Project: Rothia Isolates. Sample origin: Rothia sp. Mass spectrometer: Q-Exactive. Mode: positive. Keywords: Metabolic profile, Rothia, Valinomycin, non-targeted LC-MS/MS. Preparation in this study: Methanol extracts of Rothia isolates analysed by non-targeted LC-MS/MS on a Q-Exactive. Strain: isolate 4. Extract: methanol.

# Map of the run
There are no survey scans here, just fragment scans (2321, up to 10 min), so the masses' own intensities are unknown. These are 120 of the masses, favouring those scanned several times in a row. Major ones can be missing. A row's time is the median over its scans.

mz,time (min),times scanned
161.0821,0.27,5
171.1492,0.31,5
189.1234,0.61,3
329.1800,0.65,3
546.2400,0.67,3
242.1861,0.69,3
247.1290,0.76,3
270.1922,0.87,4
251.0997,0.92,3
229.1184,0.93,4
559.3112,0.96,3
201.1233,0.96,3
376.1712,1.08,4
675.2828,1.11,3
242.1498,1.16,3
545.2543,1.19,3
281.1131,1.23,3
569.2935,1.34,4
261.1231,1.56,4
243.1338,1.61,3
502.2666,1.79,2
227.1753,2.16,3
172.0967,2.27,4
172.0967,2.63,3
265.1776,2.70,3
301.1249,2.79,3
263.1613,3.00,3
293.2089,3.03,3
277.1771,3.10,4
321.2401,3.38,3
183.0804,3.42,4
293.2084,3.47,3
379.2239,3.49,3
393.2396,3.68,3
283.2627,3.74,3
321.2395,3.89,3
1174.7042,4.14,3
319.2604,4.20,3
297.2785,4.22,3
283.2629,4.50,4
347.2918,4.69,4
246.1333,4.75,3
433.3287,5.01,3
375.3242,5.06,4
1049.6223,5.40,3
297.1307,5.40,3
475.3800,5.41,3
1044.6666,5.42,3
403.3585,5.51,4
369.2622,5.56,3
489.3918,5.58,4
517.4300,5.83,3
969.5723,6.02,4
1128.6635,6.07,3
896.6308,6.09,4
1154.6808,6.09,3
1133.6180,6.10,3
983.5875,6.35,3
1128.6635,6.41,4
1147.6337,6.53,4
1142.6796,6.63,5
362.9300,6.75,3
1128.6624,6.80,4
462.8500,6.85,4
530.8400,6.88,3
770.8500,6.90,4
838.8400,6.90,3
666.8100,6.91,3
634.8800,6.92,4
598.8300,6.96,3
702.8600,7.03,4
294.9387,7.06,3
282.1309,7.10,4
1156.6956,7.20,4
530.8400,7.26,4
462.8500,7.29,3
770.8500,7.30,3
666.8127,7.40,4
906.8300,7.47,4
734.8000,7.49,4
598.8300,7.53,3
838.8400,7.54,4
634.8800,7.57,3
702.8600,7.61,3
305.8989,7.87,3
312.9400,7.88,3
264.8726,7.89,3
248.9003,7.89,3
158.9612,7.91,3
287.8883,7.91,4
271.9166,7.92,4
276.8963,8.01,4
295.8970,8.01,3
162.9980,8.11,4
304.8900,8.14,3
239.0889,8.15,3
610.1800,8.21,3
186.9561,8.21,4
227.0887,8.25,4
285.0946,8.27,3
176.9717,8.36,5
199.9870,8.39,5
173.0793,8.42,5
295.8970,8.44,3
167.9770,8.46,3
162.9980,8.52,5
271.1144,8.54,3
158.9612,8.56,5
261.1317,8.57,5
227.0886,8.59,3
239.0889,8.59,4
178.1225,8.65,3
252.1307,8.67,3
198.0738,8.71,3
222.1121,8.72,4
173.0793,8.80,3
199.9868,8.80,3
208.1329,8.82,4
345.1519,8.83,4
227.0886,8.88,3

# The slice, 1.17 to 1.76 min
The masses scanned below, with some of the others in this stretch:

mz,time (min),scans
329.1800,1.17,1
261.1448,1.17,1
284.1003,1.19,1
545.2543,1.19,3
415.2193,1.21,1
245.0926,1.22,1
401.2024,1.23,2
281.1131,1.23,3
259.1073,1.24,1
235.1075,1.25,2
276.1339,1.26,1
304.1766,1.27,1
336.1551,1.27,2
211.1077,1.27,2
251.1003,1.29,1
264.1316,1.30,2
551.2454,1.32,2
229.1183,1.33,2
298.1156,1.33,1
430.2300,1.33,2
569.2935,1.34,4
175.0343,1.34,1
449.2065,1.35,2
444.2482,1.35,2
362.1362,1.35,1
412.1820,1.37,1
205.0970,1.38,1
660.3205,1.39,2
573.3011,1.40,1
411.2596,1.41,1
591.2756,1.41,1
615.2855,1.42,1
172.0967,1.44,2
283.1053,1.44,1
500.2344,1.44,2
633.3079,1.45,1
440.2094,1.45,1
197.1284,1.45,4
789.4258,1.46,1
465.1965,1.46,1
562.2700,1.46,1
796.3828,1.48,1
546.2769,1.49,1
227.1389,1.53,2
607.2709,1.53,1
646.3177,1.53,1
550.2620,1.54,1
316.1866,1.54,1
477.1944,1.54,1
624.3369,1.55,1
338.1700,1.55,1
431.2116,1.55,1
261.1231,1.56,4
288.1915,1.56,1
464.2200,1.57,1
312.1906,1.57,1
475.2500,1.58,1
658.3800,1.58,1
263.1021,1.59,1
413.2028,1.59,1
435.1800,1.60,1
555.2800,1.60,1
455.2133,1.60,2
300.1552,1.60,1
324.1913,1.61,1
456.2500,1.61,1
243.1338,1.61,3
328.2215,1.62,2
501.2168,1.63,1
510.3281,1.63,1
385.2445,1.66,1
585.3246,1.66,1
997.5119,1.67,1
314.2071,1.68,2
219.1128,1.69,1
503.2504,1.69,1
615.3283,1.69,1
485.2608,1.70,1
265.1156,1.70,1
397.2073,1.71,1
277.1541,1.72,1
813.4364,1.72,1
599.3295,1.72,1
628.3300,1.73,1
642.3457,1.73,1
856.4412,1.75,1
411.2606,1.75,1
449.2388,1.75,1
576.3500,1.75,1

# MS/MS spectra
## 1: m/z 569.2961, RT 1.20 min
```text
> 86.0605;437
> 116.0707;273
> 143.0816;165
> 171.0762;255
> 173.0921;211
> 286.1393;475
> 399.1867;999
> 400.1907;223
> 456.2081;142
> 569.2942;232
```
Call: Peaks explained: 399.1867 C17H27N4O7+, 286.1393 C12H20N3O5+, 86.0605 C4H8NO+. Ion formula probably C25H41N6O9+. Likely class: Polypeptides.

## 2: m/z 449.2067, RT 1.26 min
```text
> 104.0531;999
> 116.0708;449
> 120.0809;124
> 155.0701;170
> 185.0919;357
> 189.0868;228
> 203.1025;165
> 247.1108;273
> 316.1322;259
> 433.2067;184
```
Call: Assigned product ions: 116.0708 C5H10NO2+, 104.0531 C4H10NS+. [M+H]+ of C18H32N4O7S; a weak lead is CSCCC(NC(=O)C(NC(=O)C(N)C(C)O)C(C)O)C(=O)N1CCCC1C(=O)O or something close to it.
Chance of each structure for C18H32N4O7S [M+H]+: 23% CSCCC(NC(=O)C(NC(=O)C(N)C(C)O)C(C)O)C(=O)N1CCCC1C(=O)O | 3% CSCCC(N)C(=O)NC(C(=O)NC(C(=O)N1CCCC1C(=O)O)C(C)O)C(C)O (in silico) | 74% not listed

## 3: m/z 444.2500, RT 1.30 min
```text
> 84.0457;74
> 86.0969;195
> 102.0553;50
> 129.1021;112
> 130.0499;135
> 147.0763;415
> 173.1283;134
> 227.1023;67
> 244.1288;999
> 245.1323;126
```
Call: Small ions: 173.1283 C8H17N2O2+, 147.0763 C5H11N2O3+, 130.0499 C5H8NO3+, 129.1021 C6H13N2O+, 86.0969 C5H12N+. Often a marker: 86.0969 (leucine or isoleucine immonium); isomers are possible.

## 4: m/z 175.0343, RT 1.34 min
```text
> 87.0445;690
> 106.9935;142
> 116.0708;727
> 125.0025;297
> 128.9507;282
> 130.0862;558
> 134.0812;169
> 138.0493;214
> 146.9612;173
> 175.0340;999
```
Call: No confident match or formula.

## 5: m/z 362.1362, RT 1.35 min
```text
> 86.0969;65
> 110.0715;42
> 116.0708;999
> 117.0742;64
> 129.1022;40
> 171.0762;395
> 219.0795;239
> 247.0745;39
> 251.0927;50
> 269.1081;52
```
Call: Assigned product ions: 219.0795 C8H15N2O3S+, 171.0762 C7H11N2O3+, 116.0708 C5H10NO2+, 86.0969 C5H12N+. [M+H]+ of C14H23N3O6S; a weak lead is Asp-Met-Pro, CSCCC(NC(=O)C(N)CC(=O)O)C(=O)N1CCCC1C(=O)O or something close to it. Likely class: Carboxylic acids and derivatives.
Chance of each structure for C14H23N3O6S [M+H]+: 41% Asp-Met-Pro, CSCCC(NC(=O)C(N)CC(=O)O)C(=O)N1CCCC1C(=O)O | 4% Met-Asp-Pro, CSCCC(N)C(=O)NC(CC(=O)O)C(=O)N1CCCC1C(=O)O | 55% not listed

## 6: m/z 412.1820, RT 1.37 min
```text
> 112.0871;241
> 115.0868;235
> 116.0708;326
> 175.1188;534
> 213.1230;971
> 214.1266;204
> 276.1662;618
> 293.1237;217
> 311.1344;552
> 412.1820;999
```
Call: Tentative formulas, best first: C17H26N5O7+, score 0.17. Small ions: 116.0708 C5H10NO2+, 115.0868 C5H11N2O+, 112.0871 C5H10N3+.

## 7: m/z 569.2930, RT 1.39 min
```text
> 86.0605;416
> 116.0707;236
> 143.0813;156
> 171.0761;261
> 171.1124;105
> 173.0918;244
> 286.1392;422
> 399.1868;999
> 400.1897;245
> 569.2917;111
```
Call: Assigned ions: 399.1868 C17H27N4O7+, 286.1392 C12H20N3O5+. Ion formula probably C25H41N6O9+. Likely class: Polypeptides.

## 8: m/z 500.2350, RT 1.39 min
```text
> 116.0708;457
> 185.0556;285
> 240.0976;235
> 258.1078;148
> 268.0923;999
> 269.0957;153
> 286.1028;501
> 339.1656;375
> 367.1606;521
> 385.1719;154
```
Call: Small ions: 116.0708 C5H10NO2+.

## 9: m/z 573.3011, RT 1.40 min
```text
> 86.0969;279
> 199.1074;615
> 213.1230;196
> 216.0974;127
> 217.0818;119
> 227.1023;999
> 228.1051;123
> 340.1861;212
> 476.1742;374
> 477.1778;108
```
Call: Small ions: 86.0969 C5H12N+. Often a marker: 86.0969 (leucine or isoleucine immonium); isomers are possible.

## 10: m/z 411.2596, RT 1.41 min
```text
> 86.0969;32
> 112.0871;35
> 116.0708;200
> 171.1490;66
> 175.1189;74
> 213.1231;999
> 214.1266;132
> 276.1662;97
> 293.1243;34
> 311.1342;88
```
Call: Assigned product ions: 311.1342 C13H19N4O5+, 213.1231 C10H17N2O3+, 175.1189 C6H15N4O2+, 171.1490 C9H19N2O+, 116.0708 C5H10NO2+. Likely CC(C)C(N)C(=O)NC(C(=O)N1CCCC1C(=O)N1CCCC1C(=O)O)C(C)C or a close isomer (C20H34N4O5, [M+H]+). Likely class: Polypeptides.

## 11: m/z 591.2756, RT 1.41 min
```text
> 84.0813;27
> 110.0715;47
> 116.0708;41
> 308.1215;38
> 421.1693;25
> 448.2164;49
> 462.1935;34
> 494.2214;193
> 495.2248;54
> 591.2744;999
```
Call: Ion formula probably C25H40N6NaO9+. Another ion of the same compound would help confirm this.

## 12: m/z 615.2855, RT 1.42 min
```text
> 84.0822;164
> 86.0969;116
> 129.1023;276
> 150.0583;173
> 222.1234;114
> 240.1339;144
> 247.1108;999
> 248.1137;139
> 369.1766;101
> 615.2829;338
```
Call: Small ions: 129.1023 C6H13N2O+, 86.0969 C5H12N+.

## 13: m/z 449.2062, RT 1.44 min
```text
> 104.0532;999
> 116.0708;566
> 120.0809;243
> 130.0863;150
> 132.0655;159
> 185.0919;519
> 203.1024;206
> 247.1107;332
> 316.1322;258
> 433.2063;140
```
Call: Assigned ions: 316.1322 C13H22N3O4S+, 247.1107 C10H19N2O3S+, 185.0919 C8H13N2O3+, 120.0809 C8H10N+, 116.0708 C5H10NO2+, 104.0532 C4H10NS+. [M+H]+ of C18H32N4O7S; a weak lead is CSCCC(NC(=O)C(NC(=O)C(N)C(C)O)C(C)O)C(=O)N1CCCC1C(=O)O or something close to it.
Chance of each structure for C18H32N4O7S [M+H]+: 23% CSCCC(NC(=O)C(NC(=O)C(N)C(C)O)C(C)O)C(=O)N1CCCC1C(=O)O | 3% CSCCC(N)C(=O)NC(C(=O)NC(C(=O)N1CCCC1C(=O)O)C(C)O)C(C)O (in silico) | 74% not listed

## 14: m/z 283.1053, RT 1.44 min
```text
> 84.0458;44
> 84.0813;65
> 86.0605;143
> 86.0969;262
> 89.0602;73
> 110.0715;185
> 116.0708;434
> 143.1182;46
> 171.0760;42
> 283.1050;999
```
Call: Small ions: 116.0708 C5H10NO2+, 110.0715 C5H8N3+, 89.0602 C4H9O2+, 86.0969 C5H12N+, 86.0605 C4H8NO+. Often a marker: 110.0715 (histidine immonium), 89.0602 (polyethylene glycol unit), 86.0969 (leucine or isoleucine immonium); isomers are possible.

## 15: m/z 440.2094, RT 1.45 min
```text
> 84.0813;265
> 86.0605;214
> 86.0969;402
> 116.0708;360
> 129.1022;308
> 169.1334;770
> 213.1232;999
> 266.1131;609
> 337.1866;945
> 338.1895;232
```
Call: Small ions: 169.1334 C9H17N2O+, 129.1022 C6H13N2O+, 116.0708 C5H10NO2+, 86.0969 C5H12N+, 84.0813 C5H10N+. Often a marker: 86.0969 (leucine or isoleucine immonium), 84.0813 (lysine or pipecolate immonium); isomers are possible.

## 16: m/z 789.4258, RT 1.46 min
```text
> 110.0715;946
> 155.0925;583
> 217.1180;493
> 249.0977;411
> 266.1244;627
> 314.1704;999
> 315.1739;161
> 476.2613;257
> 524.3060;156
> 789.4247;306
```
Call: Assigned product ions: 314.1704 C14H24N3O5+, 217.1180 C9H17N2O4+, 155.0925 C6H11N4O+, 110.0715 C5H8N3+. Ion formula probably C36H57N10O10+.
Chance of each structure for C36H56N10O10 [M+H]+: 8% CC(C)CC(NC(=O)C1CCCN1C(=O)C(CCC(N)=O)NC(=O)C(N)Cc1cnc[nH]1)C(=O)N1CCCC1C(=O)N1CCCC1C(=O)NC(C(=O)O)C(C)O (in silico) | 3% CCC(C)C(NC(=O)C1CCCN1C(=O)C(CCC(N)=O)NC(=O)C(N)Cc1cnc[nH]1)C(=O)N1CCCC1C(=O)N1CCCC1C(=O)NC(C(=O)O)C(C)O (in silico) | 89% not listed

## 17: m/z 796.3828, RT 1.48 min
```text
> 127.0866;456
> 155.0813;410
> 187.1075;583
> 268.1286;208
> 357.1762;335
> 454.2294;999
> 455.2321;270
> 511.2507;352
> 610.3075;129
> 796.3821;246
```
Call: Fragments: 187.1075 C8H15N2O3+, 127.0866 C6H11N2O+. Ion formula probably C34H54N9O13+.

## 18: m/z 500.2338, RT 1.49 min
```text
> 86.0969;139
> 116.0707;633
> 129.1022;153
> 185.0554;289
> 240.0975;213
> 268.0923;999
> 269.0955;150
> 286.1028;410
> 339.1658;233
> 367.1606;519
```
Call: Small ions: 129.1022 C6H13N2O+, 116.0707 C5H10NO2+, 86.0969 C5H12N+.

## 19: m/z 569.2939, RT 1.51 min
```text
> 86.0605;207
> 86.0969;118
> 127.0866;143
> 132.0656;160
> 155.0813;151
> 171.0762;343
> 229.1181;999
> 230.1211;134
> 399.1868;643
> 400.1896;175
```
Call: Assigned product ions: 399.1868 C17H27N4O7+, 229.1181 C10H17N2O4+, 171.0762 C7H11N2O3+, 155.0813 C7H11N2O2+, 132.0656 C5H10NO3+, 86.0605 C4H8NO+. C25H41N6O9+; most likely C25H40N6O9 as [M+H]+. No structure assigned.
Chance of each structure for C25H40N6O9 [M+H]+: 8% CC(C)CC(NC(=O)CN)C(=O)N1CC(O)CC1C(=O)NCC(=O)N1CCCC1C(=O)N1CC(O)CC1C(=O)O (in silico) | 3% CCC(C)C(NC(=O)CN)C(=O)N1CC(O)CC1C(=O)NCC(=O)N1CCCC1C(=O)N1CC(O)CC1C(=O)O (in silico) | 89% not listed

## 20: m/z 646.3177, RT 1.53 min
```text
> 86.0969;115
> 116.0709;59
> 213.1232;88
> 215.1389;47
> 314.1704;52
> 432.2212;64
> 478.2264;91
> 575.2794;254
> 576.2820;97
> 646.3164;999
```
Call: Ion formula probably C28H45N7NaO9+. Another ion of the same compound would help confirm this.

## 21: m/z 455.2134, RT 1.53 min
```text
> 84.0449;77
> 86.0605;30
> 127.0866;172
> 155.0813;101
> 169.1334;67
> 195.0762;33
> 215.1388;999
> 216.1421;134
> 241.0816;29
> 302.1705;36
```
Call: Assigned product ions: 215.1388 C10H19N2O3+, 155.0813 C7H11N2O2+, 127.0866 C6H11N2O+. Ion formula probably C20H31N4O8+.
Chance of each structure for C20H30N4O8 [M+H]+: 11% CC(C)C(NC(=O)C1CCCN1C(=O)C(CCC(=O)O)NC(=O)C1CCC(=O)N1)C(=O)O (in silico) | 89% not listed

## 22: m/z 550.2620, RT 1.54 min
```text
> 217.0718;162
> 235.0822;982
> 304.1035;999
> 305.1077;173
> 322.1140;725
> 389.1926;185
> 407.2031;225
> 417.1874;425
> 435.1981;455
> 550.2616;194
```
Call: C24H36N7O8+; most likely C24H35N7O8 as [M+H]+. No structure assigned. Likely class: Polypeptides.

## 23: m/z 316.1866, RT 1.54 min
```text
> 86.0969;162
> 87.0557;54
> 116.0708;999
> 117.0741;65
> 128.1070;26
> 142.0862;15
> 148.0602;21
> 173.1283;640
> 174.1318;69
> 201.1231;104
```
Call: Peaks explained: 201.1231 C9H17N2O3+, 173.1283 C8H17N2O2+, 116.0708 C5H10NO2+, 87.0557 C3H7N2O+, 86.0969 C5H12N+. C14H26N3O5+; most likely C14H25N3O5 as [M+H]+. No structure assigned. Likely class: Carboxylic acids and derivatives.
Chance of each structure for C14H25N3O5 [M+H]+: 22% Ser-Ile-Pro, CCC(C)C(NC(=O)C(N)CO)C(=O)N1CCCC1C(=O)O | 17% Ser-Leu-Pro, CC(C)CC(NC(=O)C(N)CO)C(=O)N1CCCC1C(=O)O | 61% not listed

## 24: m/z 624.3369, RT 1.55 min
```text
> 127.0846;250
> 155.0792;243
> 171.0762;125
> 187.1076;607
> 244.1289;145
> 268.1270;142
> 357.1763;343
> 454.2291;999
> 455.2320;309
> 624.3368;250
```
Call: Assigned ions: 454.2291 C20H32N5O7+, 357.1763 C15H25N4O6+, 244.1289 C10H18N3O4+, 187.1076 C8H15N2O3+. Ion formula probably C28H46N7O9+.

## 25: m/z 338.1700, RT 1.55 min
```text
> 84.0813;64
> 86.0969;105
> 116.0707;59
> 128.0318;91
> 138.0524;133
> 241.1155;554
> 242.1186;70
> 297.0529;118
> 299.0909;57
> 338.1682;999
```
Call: Peaks explained: 241.1155 C9H18N2NaO4+, 138.0524 C5H9NNaO2+, 128.0318 C3H7NNaO3+, 116.0707 C5H10NO2+, 86.0969 C5H12N+, 84.0813 C5H10N+. C14H25N3NaO5+; most likely C14H25N3O5 as [M+Na]+. No structure assigned. Likely class: Carboxylic acids and derivatives.
Chance of each structure for C14H25N3O5 [M+Na]+: 9% Ser-Ile-Pro, CCC(C)C(NC(=O)C(N)CO)C(=O)N1CCCC1C(=O)O | 4% Ser-Leu-Pro, CC(C)CC(NC(=O)C(N)CO)C(=O)N1CCCC1C(=O)O | 87% not listed

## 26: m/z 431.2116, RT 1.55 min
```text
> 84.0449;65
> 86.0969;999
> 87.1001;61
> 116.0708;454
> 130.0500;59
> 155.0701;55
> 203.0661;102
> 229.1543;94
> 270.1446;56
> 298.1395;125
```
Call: C18H31N4O8+; most likely C18H30N4O8 as [M+H]+. No structure assigned.
Chance of each structure for C18H30N4O8 [M+H]+: 5% CC(C)CC(NC(=O)C(CO)NC(=O)C(N)CC(=O)O)C(=O)N1CCCC1C(=O)O (in silico) | 5% CCC(C)C(NC(=O)C(CO)NC(=O)C(N)CC(=O)O)C(=O)N1CCCC1C(=O)O (in silico) | 4% CC(C)CC(NC(=O)C(CC(=O)O)NC(=O)C(N)CO)C(=O)N1CCCC1C(=O)O (in silico) | 86% not listed

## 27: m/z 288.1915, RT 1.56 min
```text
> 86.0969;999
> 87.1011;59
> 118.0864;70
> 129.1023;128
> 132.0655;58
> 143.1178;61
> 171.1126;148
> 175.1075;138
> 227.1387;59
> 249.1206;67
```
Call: Peaks explained: 175.1075 C7H15N2O3+, 171.1126 C8H15N2O2+, 129.1023 C6H13N2O+, 86.0969 C5H12N+. C13H26N3O4+; most likely C13H25N3O4 as [M+H]+. No structure assigned. Likely class: Polypeptides.
Chance of each structure for C13H25N3O4 [M+H]+: 28% Leu-Gly-Val, CC(C)CC(N)C(=O)NCC(=O)NC(C(=O)O)C(C)C | 17% Ile-Gly-Val, CCC(C)C(N)C(=O)NCC(=O)NC(C(=O)O)C(C)C | 55% not listed

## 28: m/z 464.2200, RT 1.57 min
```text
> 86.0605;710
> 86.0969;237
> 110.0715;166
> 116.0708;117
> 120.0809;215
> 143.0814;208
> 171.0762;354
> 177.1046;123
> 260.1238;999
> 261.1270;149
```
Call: Small ions: 171.0762 C7H11N2O3+, 143.0814 C6H11N2O2+, 120.0809 C8H10N+, 86.0969 C5H12N+, 86.0605 C4H8NO+. Often a marker: 120.0809 (phenylalanine immonium), 86.0969 (leucine or isoleucine immonium); isomers are possible.

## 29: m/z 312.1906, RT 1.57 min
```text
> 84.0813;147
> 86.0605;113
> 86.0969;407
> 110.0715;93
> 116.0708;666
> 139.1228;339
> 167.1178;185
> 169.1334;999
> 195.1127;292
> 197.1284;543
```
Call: Peaks explained: 169.1334 C9H17N2O+, 116.0708 C5H10NO2+. Ion formula probably C15H26N3O4+.

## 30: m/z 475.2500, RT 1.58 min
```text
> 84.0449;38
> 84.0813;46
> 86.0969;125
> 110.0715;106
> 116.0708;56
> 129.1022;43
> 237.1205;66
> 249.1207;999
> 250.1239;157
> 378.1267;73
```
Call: Small ions: 116.0708 C5H10NO2+, 110.0715 C5H8N3+, 86.0969 C5H12N+.

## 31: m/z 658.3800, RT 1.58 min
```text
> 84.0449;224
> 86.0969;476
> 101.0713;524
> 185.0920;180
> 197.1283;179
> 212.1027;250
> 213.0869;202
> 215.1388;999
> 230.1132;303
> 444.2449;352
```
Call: Tentative formulas, best first: C34H52N5O8+, score 0.23. Small ions: 101.0713 C4H9N2O+, 86.0969 C5H12N+, 84.0449 C4H6NO+. Often a marker: 86.0969 (leucine or isoleucine immonium), 84.0449 (glutamate or glutamine fragment); isomers are possible.

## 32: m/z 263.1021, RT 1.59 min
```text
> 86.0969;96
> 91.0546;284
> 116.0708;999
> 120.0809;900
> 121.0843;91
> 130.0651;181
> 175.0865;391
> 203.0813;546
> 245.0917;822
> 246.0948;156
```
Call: [M+H]+ of C13H14N2O4; a weak lead is O=C(O)CC1NC(=O)C(Cc2ccccc2)NC1=O or something close to it.

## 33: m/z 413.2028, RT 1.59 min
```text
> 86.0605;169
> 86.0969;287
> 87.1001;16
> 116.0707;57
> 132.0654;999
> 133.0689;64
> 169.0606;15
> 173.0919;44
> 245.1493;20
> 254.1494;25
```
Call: The ion is C18H29N4O7+. Another ion of the same compound would help confirm this.

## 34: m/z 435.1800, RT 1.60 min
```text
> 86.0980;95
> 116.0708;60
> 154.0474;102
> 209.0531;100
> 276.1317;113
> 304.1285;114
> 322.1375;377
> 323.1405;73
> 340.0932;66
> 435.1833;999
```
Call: Small ions: 116.0708 C5H10NO2+.

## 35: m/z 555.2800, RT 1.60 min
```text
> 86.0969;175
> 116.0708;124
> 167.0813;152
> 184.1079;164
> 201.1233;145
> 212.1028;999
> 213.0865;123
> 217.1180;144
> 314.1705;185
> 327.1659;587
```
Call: Assigned product ions: 314.1705 C14H24N3O5+, 212.1028 C9H14N3O3+. C24H39N6O9+; most likely C24H38N6O9 as [M+H]+. No structure assigned. Likely class: Polypeptides.
Chance of each structure for C24H38N6O9 [M+H]+: 7% CCC(C)C(NC(=O)C(N)CC(=O)O)C(=O)N1CCCC1C(=O)NC(CC(N)=O)C(=O)N1CCCC1C(=O)O (in silico) | 3% CC(C)CC(NC(=O)C(N)CC(=O)O)C(=O)N1CCCC1C(=O)NC(CC(N)=O)C(=O)N1CCCC1C(=O)O (in silico) | 90% not listed

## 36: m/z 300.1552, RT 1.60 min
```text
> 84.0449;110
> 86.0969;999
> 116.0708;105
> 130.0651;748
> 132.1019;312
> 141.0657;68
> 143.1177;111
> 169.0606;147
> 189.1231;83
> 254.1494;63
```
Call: Peaks explained: 130.0651 C9H8N+, 86.0969 C5H12N+. C13H22N3O5+; most likely C13H21N3O5 as [M+H]+. No structure assigned.
Chance of each structure for C13H21N3O5 [M+H]+: 13% CCC(C)C(NC(=O)CNC(=O)C1CCC(=O)N1)C(=O)O (in silico) | 87% not listed

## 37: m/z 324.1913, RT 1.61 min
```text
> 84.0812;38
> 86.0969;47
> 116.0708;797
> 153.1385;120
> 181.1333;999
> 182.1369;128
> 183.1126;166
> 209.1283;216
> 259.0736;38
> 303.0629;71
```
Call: Fragment formulas: 209.1283 C11H17N2O2+, 183.1126 C9H15N2O2+, 181.1333 C10H17N2O+, 153.1385 C9H17N2+, 116.0708 C5H10NO2+, 86.0969 C5H12N+. C16H26N3O4+; most likely C16H25N3O4 as [M+H]+. No structure assigned. Likely class: Carboxylic acids and derivatives.

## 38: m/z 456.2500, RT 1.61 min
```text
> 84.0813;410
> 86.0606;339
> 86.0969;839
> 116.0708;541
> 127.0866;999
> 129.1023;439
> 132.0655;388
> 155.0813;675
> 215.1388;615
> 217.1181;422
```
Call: Tentative formulas, best first: C25H34N3O5+, score 0.11. Small ions: 155.0813 C7H11N2O2+, 129.1023 C6H13N2O+, 127.0866 C6H11N2O+, 116.0708 C5H10NO2+, 86.0969 C5H12N+. Often a marker: 86.0969 (leucine or isoleucine immonium); isomers are possible.

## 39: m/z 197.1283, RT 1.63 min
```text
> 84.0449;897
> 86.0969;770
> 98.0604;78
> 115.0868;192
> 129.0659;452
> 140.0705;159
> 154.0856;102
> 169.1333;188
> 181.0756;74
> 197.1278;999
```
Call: Fragments: 129.0659 C5H9N2O2+, 86.0969 C5H12N+, 84.0449 C4H6NO+. The ion is C10H17N2O2+. Likely class: Carboxylic acids and derivatives. May be an in-source fragment.

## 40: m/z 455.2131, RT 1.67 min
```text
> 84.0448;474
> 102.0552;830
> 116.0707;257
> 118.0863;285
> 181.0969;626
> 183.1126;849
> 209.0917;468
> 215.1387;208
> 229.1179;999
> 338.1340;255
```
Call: Fragments: 229.1179 C10H17N2O4+, 209.0917 C10H13N2O3+, 183.1126 C9H15N2O2+, 181.0969 C9H13N2O2+, 102.0552 C4H8NO2+, 84.0448 C4H6NO+. The ion is C20H31N4O8+.

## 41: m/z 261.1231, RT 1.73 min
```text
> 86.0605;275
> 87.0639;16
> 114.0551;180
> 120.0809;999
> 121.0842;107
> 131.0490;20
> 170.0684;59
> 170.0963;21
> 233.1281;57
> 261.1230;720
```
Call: Assigned ions: 120.0809 C8H10N+, 114.0551 C5H8NO2+, 86.0605 C4H8NO+. The ion is C14H17N2O3+.

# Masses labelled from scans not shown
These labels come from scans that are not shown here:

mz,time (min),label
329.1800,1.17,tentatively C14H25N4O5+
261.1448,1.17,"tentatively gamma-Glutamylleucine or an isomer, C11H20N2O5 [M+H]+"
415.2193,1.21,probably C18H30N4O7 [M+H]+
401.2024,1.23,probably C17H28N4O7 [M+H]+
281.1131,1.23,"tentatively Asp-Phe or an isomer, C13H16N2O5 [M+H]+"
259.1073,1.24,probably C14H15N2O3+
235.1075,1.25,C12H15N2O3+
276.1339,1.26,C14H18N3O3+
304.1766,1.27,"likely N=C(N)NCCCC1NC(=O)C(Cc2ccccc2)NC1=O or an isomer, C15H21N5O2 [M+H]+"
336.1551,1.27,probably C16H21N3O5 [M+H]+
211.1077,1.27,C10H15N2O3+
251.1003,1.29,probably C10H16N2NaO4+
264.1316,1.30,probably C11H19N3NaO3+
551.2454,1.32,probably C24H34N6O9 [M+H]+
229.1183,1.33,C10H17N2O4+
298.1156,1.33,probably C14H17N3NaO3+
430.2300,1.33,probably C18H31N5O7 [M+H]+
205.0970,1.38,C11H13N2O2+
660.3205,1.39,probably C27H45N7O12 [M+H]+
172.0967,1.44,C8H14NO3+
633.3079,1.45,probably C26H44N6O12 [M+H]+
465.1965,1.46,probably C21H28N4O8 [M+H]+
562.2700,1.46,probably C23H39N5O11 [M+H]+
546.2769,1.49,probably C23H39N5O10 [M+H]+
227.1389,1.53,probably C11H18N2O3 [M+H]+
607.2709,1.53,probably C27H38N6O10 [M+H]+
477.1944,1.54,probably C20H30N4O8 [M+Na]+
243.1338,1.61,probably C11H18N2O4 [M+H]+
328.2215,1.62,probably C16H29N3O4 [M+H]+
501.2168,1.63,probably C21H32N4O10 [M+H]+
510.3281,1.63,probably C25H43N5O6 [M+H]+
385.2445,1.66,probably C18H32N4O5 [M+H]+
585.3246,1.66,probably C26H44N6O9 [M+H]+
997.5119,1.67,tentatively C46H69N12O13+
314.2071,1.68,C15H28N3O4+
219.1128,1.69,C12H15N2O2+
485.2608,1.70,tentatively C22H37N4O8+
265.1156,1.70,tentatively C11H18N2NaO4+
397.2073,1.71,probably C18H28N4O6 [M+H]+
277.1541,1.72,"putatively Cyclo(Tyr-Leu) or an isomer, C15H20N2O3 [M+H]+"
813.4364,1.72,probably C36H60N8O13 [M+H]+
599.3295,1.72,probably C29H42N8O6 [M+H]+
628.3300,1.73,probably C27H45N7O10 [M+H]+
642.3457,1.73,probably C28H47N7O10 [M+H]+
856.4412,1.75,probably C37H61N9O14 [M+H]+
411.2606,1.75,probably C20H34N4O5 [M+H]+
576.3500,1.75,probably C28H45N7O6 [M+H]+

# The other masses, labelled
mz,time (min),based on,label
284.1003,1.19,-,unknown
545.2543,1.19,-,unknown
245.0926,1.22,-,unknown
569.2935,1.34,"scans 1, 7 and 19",probably C25H40N6O9 [M+H]+
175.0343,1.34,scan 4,unknown
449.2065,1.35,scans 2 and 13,"tentatively CSCCC(NC(=O)C(NC(=O)C(N)C(C)O)C(C)O)C(=O)N1CCCC1C(=O)O or an isomer, C18H32N4O7S [M+H]+"
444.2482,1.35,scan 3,unknown
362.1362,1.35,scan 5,"tentatively Asp-Met-Pro or an isomer, C14H23N3O6S [M+H]+"
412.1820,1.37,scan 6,unknown
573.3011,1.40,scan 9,unknown
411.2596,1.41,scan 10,"likely CC(C)C(N)C(=O)NC(C(=O)N1CCCC1C(=O)N1CCCC1C(=O)O)C(C)C or an isomer, C20H34N4O5 [M+H]+"
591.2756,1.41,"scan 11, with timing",probably [M+Na]+ of the molecule that gives 569.2935 (C25H40N6O9)
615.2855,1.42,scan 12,unknown
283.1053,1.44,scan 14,unknown
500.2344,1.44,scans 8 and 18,unknown
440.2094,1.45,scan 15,unknown
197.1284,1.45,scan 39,C10H17N2O2+
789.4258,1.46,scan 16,tentatively C36H57N10O10+
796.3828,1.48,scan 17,tentatively C34H54N9O13+
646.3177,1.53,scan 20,tentatively C28H45N7NaO9+
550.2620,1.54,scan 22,probably C24H35N7O8 [M+H]+
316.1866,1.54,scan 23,probably C14H25N3O5 [M+H]+
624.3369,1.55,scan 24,tentatively C28H46N7O9+
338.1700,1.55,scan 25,probably C14H25N3O5 [M+Na]+
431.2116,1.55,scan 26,probably C18H30N4O8 [M+H]+
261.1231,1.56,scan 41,C14H17N2O3+
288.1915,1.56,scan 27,probably C13H25N3O4 [M+H]+
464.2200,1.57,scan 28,unknown
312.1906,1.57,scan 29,tentatively C15H26N3O4+
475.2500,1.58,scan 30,unknown
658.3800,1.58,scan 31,unknown
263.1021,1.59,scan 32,"tentatively O=C(O)CC1NC(=O)C(Cc2ccccc2)NC1=O or an isomer, C13H14N2O4 [M+H]+"
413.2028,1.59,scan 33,probably C18H29N4O7+
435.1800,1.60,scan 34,unknown
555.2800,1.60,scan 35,probably C24H38N6O9 [M+H]+
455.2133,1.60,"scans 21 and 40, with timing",probably [M+H]+ of the molecule that gives 477.1944 (C20H30N4O8)
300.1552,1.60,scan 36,probably C13H21N3O5 [M+H]+
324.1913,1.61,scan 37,probably C16H25N3O4 [M+H]+
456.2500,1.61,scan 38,unknown
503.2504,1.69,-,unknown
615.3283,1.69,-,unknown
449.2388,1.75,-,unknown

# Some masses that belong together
- At 1.34 min, 2 masses probably come from one molecule, C25H40N6O9: 569.2935 [M+H]+ and 591.2756 [M+Na]+.
- At 1.54 min, 2 masses probably come from one molecule, C20H30N4O8: 477.1944 [M+Na]+ and 455.2133 [M+H]+.